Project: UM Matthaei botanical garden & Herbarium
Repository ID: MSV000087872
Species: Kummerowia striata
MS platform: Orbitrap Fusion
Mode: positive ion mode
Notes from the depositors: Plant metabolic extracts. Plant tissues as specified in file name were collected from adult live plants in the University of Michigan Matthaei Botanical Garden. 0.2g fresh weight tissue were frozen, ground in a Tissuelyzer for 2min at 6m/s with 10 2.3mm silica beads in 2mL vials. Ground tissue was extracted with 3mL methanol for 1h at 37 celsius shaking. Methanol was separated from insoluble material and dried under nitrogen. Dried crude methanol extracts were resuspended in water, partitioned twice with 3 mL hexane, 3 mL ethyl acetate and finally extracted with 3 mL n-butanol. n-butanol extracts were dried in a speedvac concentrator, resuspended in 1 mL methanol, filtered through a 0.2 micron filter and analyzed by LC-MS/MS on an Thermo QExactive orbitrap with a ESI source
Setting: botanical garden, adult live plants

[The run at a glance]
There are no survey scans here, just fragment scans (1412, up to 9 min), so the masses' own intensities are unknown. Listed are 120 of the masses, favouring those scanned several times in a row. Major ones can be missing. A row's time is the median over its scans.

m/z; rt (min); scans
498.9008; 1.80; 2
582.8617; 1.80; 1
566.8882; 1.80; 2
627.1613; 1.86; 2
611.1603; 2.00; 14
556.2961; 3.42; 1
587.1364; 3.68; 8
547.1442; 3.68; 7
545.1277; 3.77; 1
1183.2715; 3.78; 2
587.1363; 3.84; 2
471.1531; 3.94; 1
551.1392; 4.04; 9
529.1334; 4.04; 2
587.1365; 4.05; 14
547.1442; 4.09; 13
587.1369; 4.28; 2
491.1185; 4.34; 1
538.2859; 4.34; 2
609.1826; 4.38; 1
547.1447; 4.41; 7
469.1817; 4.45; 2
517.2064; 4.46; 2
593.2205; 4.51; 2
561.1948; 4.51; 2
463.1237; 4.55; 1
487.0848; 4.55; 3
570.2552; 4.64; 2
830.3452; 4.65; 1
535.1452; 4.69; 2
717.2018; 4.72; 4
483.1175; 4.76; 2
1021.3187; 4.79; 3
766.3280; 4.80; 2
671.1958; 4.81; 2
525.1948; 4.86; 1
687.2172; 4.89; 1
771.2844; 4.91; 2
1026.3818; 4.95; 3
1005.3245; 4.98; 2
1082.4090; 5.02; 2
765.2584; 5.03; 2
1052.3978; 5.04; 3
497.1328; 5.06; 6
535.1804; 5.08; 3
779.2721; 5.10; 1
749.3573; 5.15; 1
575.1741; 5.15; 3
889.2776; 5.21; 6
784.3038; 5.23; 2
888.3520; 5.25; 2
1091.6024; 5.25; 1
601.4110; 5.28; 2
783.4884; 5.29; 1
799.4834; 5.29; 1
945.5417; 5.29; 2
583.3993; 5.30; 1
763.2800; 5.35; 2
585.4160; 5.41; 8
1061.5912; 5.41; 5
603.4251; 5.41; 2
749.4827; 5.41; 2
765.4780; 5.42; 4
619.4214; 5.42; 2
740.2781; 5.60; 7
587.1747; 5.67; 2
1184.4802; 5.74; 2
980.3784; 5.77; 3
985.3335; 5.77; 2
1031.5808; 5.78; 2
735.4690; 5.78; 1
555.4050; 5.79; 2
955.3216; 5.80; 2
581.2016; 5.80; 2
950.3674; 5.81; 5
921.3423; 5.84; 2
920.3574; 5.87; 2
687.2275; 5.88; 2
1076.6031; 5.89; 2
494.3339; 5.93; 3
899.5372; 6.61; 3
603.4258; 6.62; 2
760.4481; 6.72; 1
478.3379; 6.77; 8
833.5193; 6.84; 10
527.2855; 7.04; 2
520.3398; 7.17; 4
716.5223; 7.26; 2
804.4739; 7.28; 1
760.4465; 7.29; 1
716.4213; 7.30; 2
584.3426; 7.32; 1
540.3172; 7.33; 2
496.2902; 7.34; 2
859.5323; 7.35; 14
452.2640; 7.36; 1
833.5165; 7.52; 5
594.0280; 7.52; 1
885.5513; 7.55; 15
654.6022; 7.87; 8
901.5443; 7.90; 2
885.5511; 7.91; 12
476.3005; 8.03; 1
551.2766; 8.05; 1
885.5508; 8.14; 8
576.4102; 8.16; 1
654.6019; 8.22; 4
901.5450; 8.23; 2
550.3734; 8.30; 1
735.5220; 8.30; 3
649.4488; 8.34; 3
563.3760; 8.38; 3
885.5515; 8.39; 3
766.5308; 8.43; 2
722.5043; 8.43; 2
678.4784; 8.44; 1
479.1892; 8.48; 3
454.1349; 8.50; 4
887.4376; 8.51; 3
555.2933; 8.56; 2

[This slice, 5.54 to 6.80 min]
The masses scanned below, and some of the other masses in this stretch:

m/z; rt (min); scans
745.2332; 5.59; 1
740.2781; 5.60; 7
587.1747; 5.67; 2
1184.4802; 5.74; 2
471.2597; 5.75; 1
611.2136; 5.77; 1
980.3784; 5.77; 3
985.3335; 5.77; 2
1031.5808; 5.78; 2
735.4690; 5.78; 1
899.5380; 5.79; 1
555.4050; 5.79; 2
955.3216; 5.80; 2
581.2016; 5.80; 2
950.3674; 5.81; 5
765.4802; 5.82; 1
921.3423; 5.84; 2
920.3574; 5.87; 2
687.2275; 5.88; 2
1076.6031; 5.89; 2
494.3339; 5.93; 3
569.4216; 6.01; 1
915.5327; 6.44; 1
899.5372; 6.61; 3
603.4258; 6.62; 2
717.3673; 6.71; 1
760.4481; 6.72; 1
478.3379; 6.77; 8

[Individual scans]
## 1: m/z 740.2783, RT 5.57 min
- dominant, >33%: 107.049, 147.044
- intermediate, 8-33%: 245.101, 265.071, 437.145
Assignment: Small ions: 107.049 C7H7O+. Candidate ion formulas, none certain: C34H46NO17+, score 0.32. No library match.

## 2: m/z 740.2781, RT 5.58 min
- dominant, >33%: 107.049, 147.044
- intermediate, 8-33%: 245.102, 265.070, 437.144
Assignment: Small ions: 107.049 C7H7O+. Candidate ion formulas, none certain: C34H46NO17+, score 0.48. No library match.

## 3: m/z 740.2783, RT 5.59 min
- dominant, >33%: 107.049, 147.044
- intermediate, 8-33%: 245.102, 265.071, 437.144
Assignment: Small ions: 107.049 C7H7O+. Candidate ion formulas, none certain: C34H46NO17+, score 0.22. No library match.

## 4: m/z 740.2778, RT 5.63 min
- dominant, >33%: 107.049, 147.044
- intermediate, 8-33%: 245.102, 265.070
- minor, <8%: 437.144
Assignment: Candidate ion formulas, none certain: C34H46NO17+, score 0.51. If right, neutral C34H42O17, [M+NH4]+. Under C34H46NO17+: assigned ions: 437.144 C21H25O10+, 265.070 C13H13O6+, 245.102 C11H17O6+, 147.044 C9H7O2+, 107.049 C7H7O+. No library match.

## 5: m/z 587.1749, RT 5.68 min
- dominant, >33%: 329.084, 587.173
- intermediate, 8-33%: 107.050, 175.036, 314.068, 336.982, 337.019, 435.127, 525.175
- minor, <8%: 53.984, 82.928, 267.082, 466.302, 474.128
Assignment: Ion C27H32NaO13+, likely [M+Na]+ of C27H32O13; structure open.
Assigned peaks: m/z 107.050 C7H7O+; m/z 175.036 C8H8NaO3+; m/z 267.082 C20H11O+; m/z 329.084 C12H18NaO9+; m/z 337.019 C14H9O10+; m/z 525.175 C26H30NaO10+ loss of CH2O3; m/z 587.173 C27H32NaO13+ precursor

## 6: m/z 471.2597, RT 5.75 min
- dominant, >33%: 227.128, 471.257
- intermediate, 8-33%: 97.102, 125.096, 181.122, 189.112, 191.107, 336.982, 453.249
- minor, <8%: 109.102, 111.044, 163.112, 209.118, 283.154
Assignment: Losses from the precursor: H2O to 453.249. Candidate ion formulas, none certain: C24H39O9+, score 0.75; C25H35N4O5+, score 0.23. Under C24H39O9+: assigned product ions: 453.249 C24H37O8+, 283.154 C15H23O5+, 227.128 C12H19O4+, 209.118 C12H17O3+, 191.107 C12H15O2+, 189.112 C9H17O4+, 181.122 C11H17O2+, 163.112 C11H15O+, 125.096 C8H13O+, 111.044 C6H7O2+, 109.102 C8H13+, 97.102 C7H13+. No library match.

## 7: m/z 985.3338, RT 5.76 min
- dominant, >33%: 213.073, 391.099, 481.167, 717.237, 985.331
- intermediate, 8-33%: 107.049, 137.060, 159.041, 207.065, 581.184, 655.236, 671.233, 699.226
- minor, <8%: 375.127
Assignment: Ion formula probably C48H57O22+. Another ion of the same compound would help confirm this.
Assigned peaks: m/z 107.049 C7H7O+; m/z 137.060 C8H9O2+; m/z 207.065 C11H11O4+; m/z 375.127 C16H23O10+; m/z 391.099 C26H15O4+; m/z 481.167 C30H25O6+; m/z 581.184 C34H29O9+; m/z 655.236 C34H39O13+; m/z 671.233 C34H39O14+; m/z 699.226 C35H39O15+; m/z 717.237 C35H41O16+; m/z 985.331 C48H57O22+ precursor

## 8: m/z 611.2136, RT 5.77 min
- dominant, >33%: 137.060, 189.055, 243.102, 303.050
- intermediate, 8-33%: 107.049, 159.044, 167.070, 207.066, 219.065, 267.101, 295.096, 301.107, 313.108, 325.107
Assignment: Ion formula probably C32H35O12+.
Assigned peaks: m/z 107.049 C7H7O+; m/z 137.060 C8H9O2+; m/z 159.044 C10H7O2+; m/z 167.070 C9H11O3+; m/z 189.055 C11H9O3+; m/z 207.066 C11H11O4+; m/z 219.065 C12H11O4+; m/z 243.102 C15H15O3+; m/z 267.101 C17H15O3+; m/z 295.096 C18H15O4+; m/z 301.107 C17H17O5+; m/z 303.050 C15H11O7+; m/z 313.108 C18H17O5+; m/z 325.107 C19H17O5+

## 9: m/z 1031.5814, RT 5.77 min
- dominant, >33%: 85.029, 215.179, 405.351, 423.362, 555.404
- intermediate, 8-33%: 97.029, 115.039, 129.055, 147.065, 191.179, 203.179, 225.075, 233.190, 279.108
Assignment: Tentatively Melilotoside D, CC1OC(OC2C(OC3C(OC4CCC5(C)C(CCC6(C)C5CC=C5C7CC(C)(C)CC(O)C7(C)CCC56C)C4(C)CO)OCC(O)C3O)OC(CO)C(O)C2OC2OCC(O)C(O)C2O)C(O)C(O)C1O or a related isomer (C52H86O20, [M+H]+). Likely class: Prenol lipids.
Assigned peaks: m/z 85.029 C4H5O2+; m/z 97.029 C5H5O2+; m/z 115.039 C5H7O3+; m/z 129.055 C6H9O3+; m/z 147.065 C6H11O4+; m/z 191.179 C14H23+; m/z 203.179 C15H23+; m/z 215.179 C16H23+; m/z 225.075 C11H13O5+; m/z 233.190 C16H25O+; m/z 279.108 C11H19O8+; m/z 405.351 C30H45+; m/z 423.362 C30H47O+

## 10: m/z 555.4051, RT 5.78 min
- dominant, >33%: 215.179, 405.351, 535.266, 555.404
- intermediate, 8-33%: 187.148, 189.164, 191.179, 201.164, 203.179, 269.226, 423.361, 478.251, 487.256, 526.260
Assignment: Ion formula probably C35H55O5+.
Assigned peaks: m/z 187.148 C14H19+; m/z 189.164 C14H21+; m/z 191.179 C14H23+; m/z 201.164 C15H21+; m/z 203.179 C15H23+; m/z 215.179 C16H23+; m/z 269.226 C20H29+; m/z 405.351 C30H45+ loss of C5H10O5; m/z 423.361 C30H47O+ loss of C5H8O4; m/z 555.404 C35H55O5+ precursor

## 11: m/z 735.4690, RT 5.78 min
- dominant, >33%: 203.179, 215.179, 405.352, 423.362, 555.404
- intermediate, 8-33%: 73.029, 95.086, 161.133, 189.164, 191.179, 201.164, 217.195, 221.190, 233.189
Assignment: Ion C41H67O11+, likely [M+H]+ of C41H66O11; structure open.
Assigned peaks: m/z 73.029 C3H5O2+; m/z 95.086 C7H11+; m/z 161.133 C12H17+; m/z 189.164 C14H21+; m/z 191.179 C14H23+; m/z 201.164 C15H21+; m/z 203.179 C15H23+; m/z 215.179 C16H23+; m/z 217.195 C16H25+; m/z 221.190 C15H25O+; m/z 233.189 C16H25O+; m/z 405.352 C30H45+; m/z 423.362 C30H47O+; m/z 555.404 C35H55O5+ loss of C6H12O6

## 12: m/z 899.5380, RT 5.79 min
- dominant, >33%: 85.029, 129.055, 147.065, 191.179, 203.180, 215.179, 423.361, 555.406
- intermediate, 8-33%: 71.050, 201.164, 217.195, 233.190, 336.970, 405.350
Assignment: Ion C47H79O16+, likely [M+H]+ of C47H78O16; structure open.
Assigned peaks: m/z 71.050 C4H7O+; m/z 85.029 C4H5O2+; m/z 129.055 C6H9O3+; m/z 147.065 C6H11O4+; m/z 191.179 C14H23+; m/z 201.164 C15H21+; m/z 203.180 C15H23+; m/z 215.179 C16H23+; m/z 217.195 C16H25+; m/z 233.190 C16H25O+; m/z 336.970 C9H5O14+; m/z 405.350 C30H45+; m/z 423.361 C30H47O+; m/z 555.406 C35H55O5+

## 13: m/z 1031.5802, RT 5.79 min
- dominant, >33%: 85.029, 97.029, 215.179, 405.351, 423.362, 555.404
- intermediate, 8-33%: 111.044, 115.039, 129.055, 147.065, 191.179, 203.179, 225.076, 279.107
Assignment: Tentatively Melilotoside D, CC1OC(OC2C(OC3C(OC4CCC5(C)C(CCC6(C)C5CC=C5C7CC(C)(C)CC(O)C7(C)CCC56C)C4(C)CO)OCC(O)C3O)OC(CO)C(O)C2OC2OCC(O)C(O)C2O)C(O)C(O)C1O or a related isomer (C52H86O20, [M+H]+). Likely class: Prenol lipids.
Assigned peaks: m/z 85.029 C4H5O2+; m/z 97.029 C5H5O2+; m/z 111.044 C6H7O2+; m/z 115.039 C5H7O3+; m/z 129.055 C6H9O3+; m/z 147.065 C6H11O4+; m/z 191.179 C14H23+; m/z 203.179 C15H23+; m/z 215.179 C16H23+; m/z 225.076 C11H13O5+; m/z 279.107 C11H19O8+; m/z 405.351 C30H45+; m/z 423.362 C30H47O+

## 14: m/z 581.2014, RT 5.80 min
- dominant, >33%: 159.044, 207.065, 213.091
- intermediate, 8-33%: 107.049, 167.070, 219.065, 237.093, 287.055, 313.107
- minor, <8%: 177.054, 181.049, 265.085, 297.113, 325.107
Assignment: Candidate ion formulas, none certain: C31H33O11+, score 0.86. If right, neutral C31H32O11, [M+H]+. Under C31H33O11+: peaks explained: 325.107 C19H17O5+, 313.107 C18H17O5+, 297.113 C18H17O4+, 287.055 C15H11O6+, 265.085 C17H13O3+, 219.065 C12H11O4+, 213.091 C14H13O2+, 207.065 C11H11O4+, 181.049 C9H9O4+, 177.054 C10H9O3+, 167.070 C9H11O3+, 159.044 C10H7O2+, 107.049 C7H7O+. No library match.

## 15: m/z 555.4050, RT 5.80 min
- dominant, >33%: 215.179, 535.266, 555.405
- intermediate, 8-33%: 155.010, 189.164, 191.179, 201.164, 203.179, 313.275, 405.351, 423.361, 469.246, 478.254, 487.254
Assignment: Ion formula probably C35H55O5+.
Assigned peaks: m/z 189.164 C14H21+; m/z 191.179 C14H23+; m/z 201.164 C15H21+; m/z 203.179 C15H23+; m/z 215.179 C16H23+; m/z 313.275 C19H37O3+; m/z 405.351 C30H45+ loss of C5H10O5; m/z 423.361 C30H47O+ loss of C5H8O4; m/z 555.405 C35H55O5+ precursor

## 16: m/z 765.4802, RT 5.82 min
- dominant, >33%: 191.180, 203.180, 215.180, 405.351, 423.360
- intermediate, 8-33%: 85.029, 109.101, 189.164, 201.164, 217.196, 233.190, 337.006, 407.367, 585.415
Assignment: Composition C42H69O12+; not identified further. Likely class: Prenol lipids.
Assigned peaks: m/z 85.029 C4H5O2+; m/z 109.101 C8H13+; m/z 189.164 C14H21+; m/z 191.180 C14H23+; m/z 201.164 C15H21+; m/z 203.180 C15H23+; m/z 215.180 C16H23+; m/z 217.196 C16H25+; m/z 233.190 C16H25O+; m/z 405.351 C30H45+; m/z 407.367 C30H47+; m/z 585.415 C36H57O6+ loss of C6H12O6

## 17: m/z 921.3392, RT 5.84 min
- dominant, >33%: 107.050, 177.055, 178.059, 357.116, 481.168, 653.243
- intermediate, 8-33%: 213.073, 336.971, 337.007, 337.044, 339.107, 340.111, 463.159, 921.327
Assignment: Ion formula probably C44H57O21+. Another ion of the same compound would help confirm this.
Assigned peaks: m/z 107.050 C7H7O+; m/z 177.055 C10H9O3+; m/z 339.107 C16H19O8+; m/z 340.111 C23H16O3+•; m/z 463.159 C23H27O10+; m/z 481.168 C23H29O11+; m/z 653.243 C31H41O15+

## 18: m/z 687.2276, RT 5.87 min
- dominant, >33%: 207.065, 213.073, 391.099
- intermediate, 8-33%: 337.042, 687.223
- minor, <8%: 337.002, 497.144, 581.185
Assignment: Ion formula probably C35H35N4O11+. A better scan would help confirm this.

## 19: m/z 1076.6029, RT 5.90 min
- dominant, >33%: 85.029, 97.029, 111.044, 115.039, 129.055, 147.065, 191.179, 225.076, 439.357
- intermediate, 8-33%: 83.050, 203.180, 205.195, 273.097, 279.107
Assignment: Tentatively CC1OC(OC2C(OC3C(OC4CCC5(C)C(CCC6(C)C5CC=C5C7CC(C)(C)CCC7(C(=O)OC7OC(CO)C(O)C(O)C7O)CCC56C)C4(C)C)OCC(O)C3O)OC(CO)C(O)C2O)C(O)C(O)C1O or a related isomer (C53H86O21, [M+NH4]+). Likely class: Prenol lipids.
Assigned peaks: m/z 83.050 C5H7O+; m/z 85.029 C4H5O2+; m/z 97.029 C5H5O2+; m/z 111.044 C6H7O2+; m/z 115.039 C5H7O3+; m/z 129.055 C6H9O3+; m/z 147.065 C6H11O4+; m/z 191.179 C14H23+; m/z 203.180 C15H23+; m/z 205.195 C15H25+; m/z 225.076 C11H13O5+; m/z 273.097 C12H17O7+; m/z 279.107 C11H19O8+; m/z 439.357 C30H47O2+

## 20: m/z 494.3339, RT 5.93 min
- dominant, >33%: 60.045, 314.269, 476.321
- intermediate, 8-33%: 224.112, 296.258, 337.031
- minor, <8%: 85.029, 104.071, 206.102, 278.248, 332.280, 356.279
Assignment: Ion C24H48NO9+, likely [M+H]+ of C24H47NO9; structure open.
Assigned peaks: m/z 60.045 C2H6NO+; m/z 85.029 C4H5O2+; m/z 104.071 C4H10NO2+; m/z 206.102 C8H16NO5+; m/z 224.112 C8H18NO6+; m/z 296.258 C18H34NO2+ loss of C6H14O7; m/z 314.269 C18H36NO3+ loss of C6H12O6; m/z 332.280 C18H38NO4+ loss of C6H10O5; m/z 356.279 C20H38NO4+ loss of C4H10O5; m/z 476.321 C24H46NO8+ loss of H2O

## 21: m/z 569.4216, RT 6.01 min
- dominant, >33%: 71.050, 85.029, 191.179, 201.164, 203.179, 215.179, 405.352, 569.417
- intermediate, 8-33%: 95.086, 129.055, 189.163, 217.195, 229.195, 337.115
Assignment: Ion formula probably C36H57O5+.
Candidates for C36H56O5 [M+H]+, with the chance of each: C=C(C)C1CCC2(C=O)CCC3(C)C(CCC4C5(C)CCC(OC(=O)CC(C)(C)C(=O)O)C(C)(C)C5CCC43C)C12 (0.07); CC1(C)CCC2(COC(=O)CCCCC(=O)O)CCC3(C)C(=CCC4C5(C)CCC(=O)C(C)(C)C5CCC43C)C2C1 (0.03); not listed (0.90)
Assigned peaks: m/z 71.050 C4H7O+; m/z 85.029 C4H5O2+; m/z 95.086 C7H11+; m/z 129.055 C6H9O3+; m/z 189.163 C14H21+; m/z 191.179 C14H23+; m/z 201.164 C15H21+; m/z 203.179 C15H23+; m/z 215.179 C16H23+; m/z 217.195 C16H25+; m/z 229.195 C17H25+; m/z 405.352 C30H45+ loss of C6H12O5; m/z 569.417 C36H57O5+ precursor

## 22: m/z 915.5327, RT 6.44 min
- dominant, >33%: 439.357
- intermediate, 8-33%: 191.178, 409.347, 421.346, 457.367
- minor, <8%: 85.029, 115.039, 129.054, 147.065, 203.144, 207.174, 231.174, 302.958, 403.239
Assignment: Composition C47H79O17+; not identified further. Likely class: Prenol lipids.
Assigned peaks: m/z 85.029 C4H5O2+; m/z 115.039 C5H7O3+; m/z 129.054 C6H9O3+; m/z 147.065 C6H11O4+; m/z 203.144 C14H19O+; m/z 207.174 C14H23O+; m/z 231.174 C16H23O+; m/z 409.347 C29H45O+; m/z 421.346 C30H45O+; m/z 439.357 C30H47O2+; m/z 457.367 C30H49O3+

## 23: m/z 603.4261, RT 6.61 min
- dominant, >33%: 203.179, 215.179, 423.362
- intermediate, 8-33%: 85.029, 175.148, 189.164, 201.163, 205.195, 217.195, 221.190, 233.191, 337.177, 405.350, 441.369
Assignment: Composition C36H59O7+; not identified further. Likely class: Prenol lipids.
Assigned peaks: m/z 85.029 C4H5O2+; m/z 175.148 C13H19+; m/z 189.164 C14H21+; m/z 201.163 C15H21+; m/z 203.179 C15H23+; m/z 205.195 C15H25+; m/z 215.179 C16H23+; m/z 217.195 C16H25+; m/z 221.190 C15H25O+; m/z 233.191 C16H25O+; m/z 405.350 C30H45+ loss of C6H14O7; m/z 423.362 C30H47O+ loss of C6H12O6

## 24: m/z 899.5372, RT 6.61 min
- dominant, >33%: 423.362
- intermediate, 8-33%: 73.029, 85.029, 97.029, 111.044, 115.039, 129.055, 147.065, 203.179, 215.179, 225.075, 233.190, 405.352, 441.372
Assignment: Composition C47H79O16+; not identified further. Likely class: Prenol lipids.
Assigned peaks: m/z 73.029 C3H5O2+; m/z 85.029 C4H5O2+; m/z 97.029 C5H5O2+; m/z 111.044 C6H7O2+; m/z 115.039 C5H7O3+; m/z 129.055 C6H9O3+; m/z 147.065 C6H11O4+; m/z 203.179 C15H23+; m/z 215.179 C16H23+; m/z 225.075 C11H13O5+; m/z 233.190 C16H25O+; m/z 405.352 C30H45+; m/z 423.362 C30H47O+; m/z 441.372 C30H49O2+

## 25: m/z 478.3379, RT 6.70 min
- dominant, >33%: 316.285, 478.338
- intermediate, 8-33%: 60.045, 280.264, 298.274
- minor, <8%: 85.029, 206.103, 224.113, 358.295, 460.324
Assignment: Tentatively the lipid HexCer 18:0;O2 (C24H47NO8, [M+H]+).
Assigned peaks: m/z 60.045 C2H6NO+; m/z 85.029 C4H5O2+; m/z 206.103 C8H16NO5+; m/z 224.113 C8H18NO6+; m/z 280.264 C18H34NO+ loss of C6H14O7; m/z 298.274 C18H36NO2+ loss of C6H12O6; m/z 316.285 C18H38NO3+ loss of C6H10O5; m/z 358.295 C20H40NO4+ loss of C4H8O4; m/z 478.338 C24H48NO8+ precursor

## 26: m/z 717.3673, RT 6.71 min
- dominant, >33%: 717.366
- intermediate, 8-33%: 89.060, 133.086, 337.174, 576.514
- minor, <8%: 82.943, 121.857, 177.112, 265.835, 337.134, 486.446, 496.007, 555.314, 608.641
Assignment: Losses from the precursor: C6H10O5 to 555.314. Small ions: 89.060 C4H9O2+. Commonly read as 89.060 (polyethylene glycol unit), though other structures fit. No formula scored well. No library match.

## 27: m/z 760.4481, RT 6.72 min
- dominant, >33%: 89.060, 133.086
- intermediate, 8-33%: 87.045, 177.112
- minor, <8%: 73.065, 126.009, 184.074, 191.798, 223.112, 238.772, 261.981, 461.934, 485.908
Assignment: Small ions: 89.060 C4H9O2+, 87.045 C4H7O2+. Commonly read as 89.060 (polyethylene glycol unit), though other structures fit. No formula scored well. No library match.

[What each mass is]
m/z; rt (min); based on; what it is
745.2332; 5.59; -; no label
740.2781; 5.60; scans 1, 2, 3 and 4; no label
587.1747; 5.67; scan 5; probably C27H32O13 [M+Na]+
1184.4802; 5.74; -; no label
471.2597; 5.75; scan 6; no label
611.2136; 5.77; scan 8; tentatively C32H35O12+
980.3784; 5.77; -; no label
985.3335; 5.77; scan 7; tentatively C48H57O22+
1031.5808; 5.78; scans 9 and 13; tentatively Melilotoside D or an isomer, C52H86O20 [M+H]+
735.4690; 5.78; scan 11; probably C41H66O11 [M+H]+
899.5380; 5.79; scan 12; probably C47H78O16 [M+H]+
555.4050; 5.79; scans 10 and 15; tentatively C35H55O5+
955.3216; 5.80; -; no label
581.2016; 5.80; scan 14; no label
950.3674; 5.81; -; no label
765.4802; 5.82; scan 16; C42H69O12+
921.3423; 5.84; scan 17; tentatively C44H57O21+
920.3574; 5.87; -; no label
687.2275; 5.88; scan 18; tentatively C35H35N4O11+
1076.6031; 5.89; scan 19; tentatively CC1OC(OC2C(OC3C(OC4CCC5(C)C(CCC6(C)C5CC=C5C7CC(C)(C)CCC7(C(=O)OC7OC(CO)C(O)C(O)C7O)CCC56C)C4(C)C)OCC(O)C3O)OC(CO)C(O)C2O)C(O)C(O)C1O or an isomer, C53H86O21 [M+NH4]+
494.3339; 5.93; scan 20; probably C24H47NO9 [M+H]+
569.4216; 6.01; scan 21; tentatively C36H57O5+
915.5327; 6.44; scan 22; C47H79O17+
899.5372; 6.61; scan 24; C47H79O16+
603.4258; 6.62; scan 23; C36H59O7+
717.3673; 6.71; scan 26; no label
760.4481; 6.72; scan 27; no label
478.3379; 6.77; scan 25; tentatively HexCer 18:0;O2, C24H47NO8 [M+H]+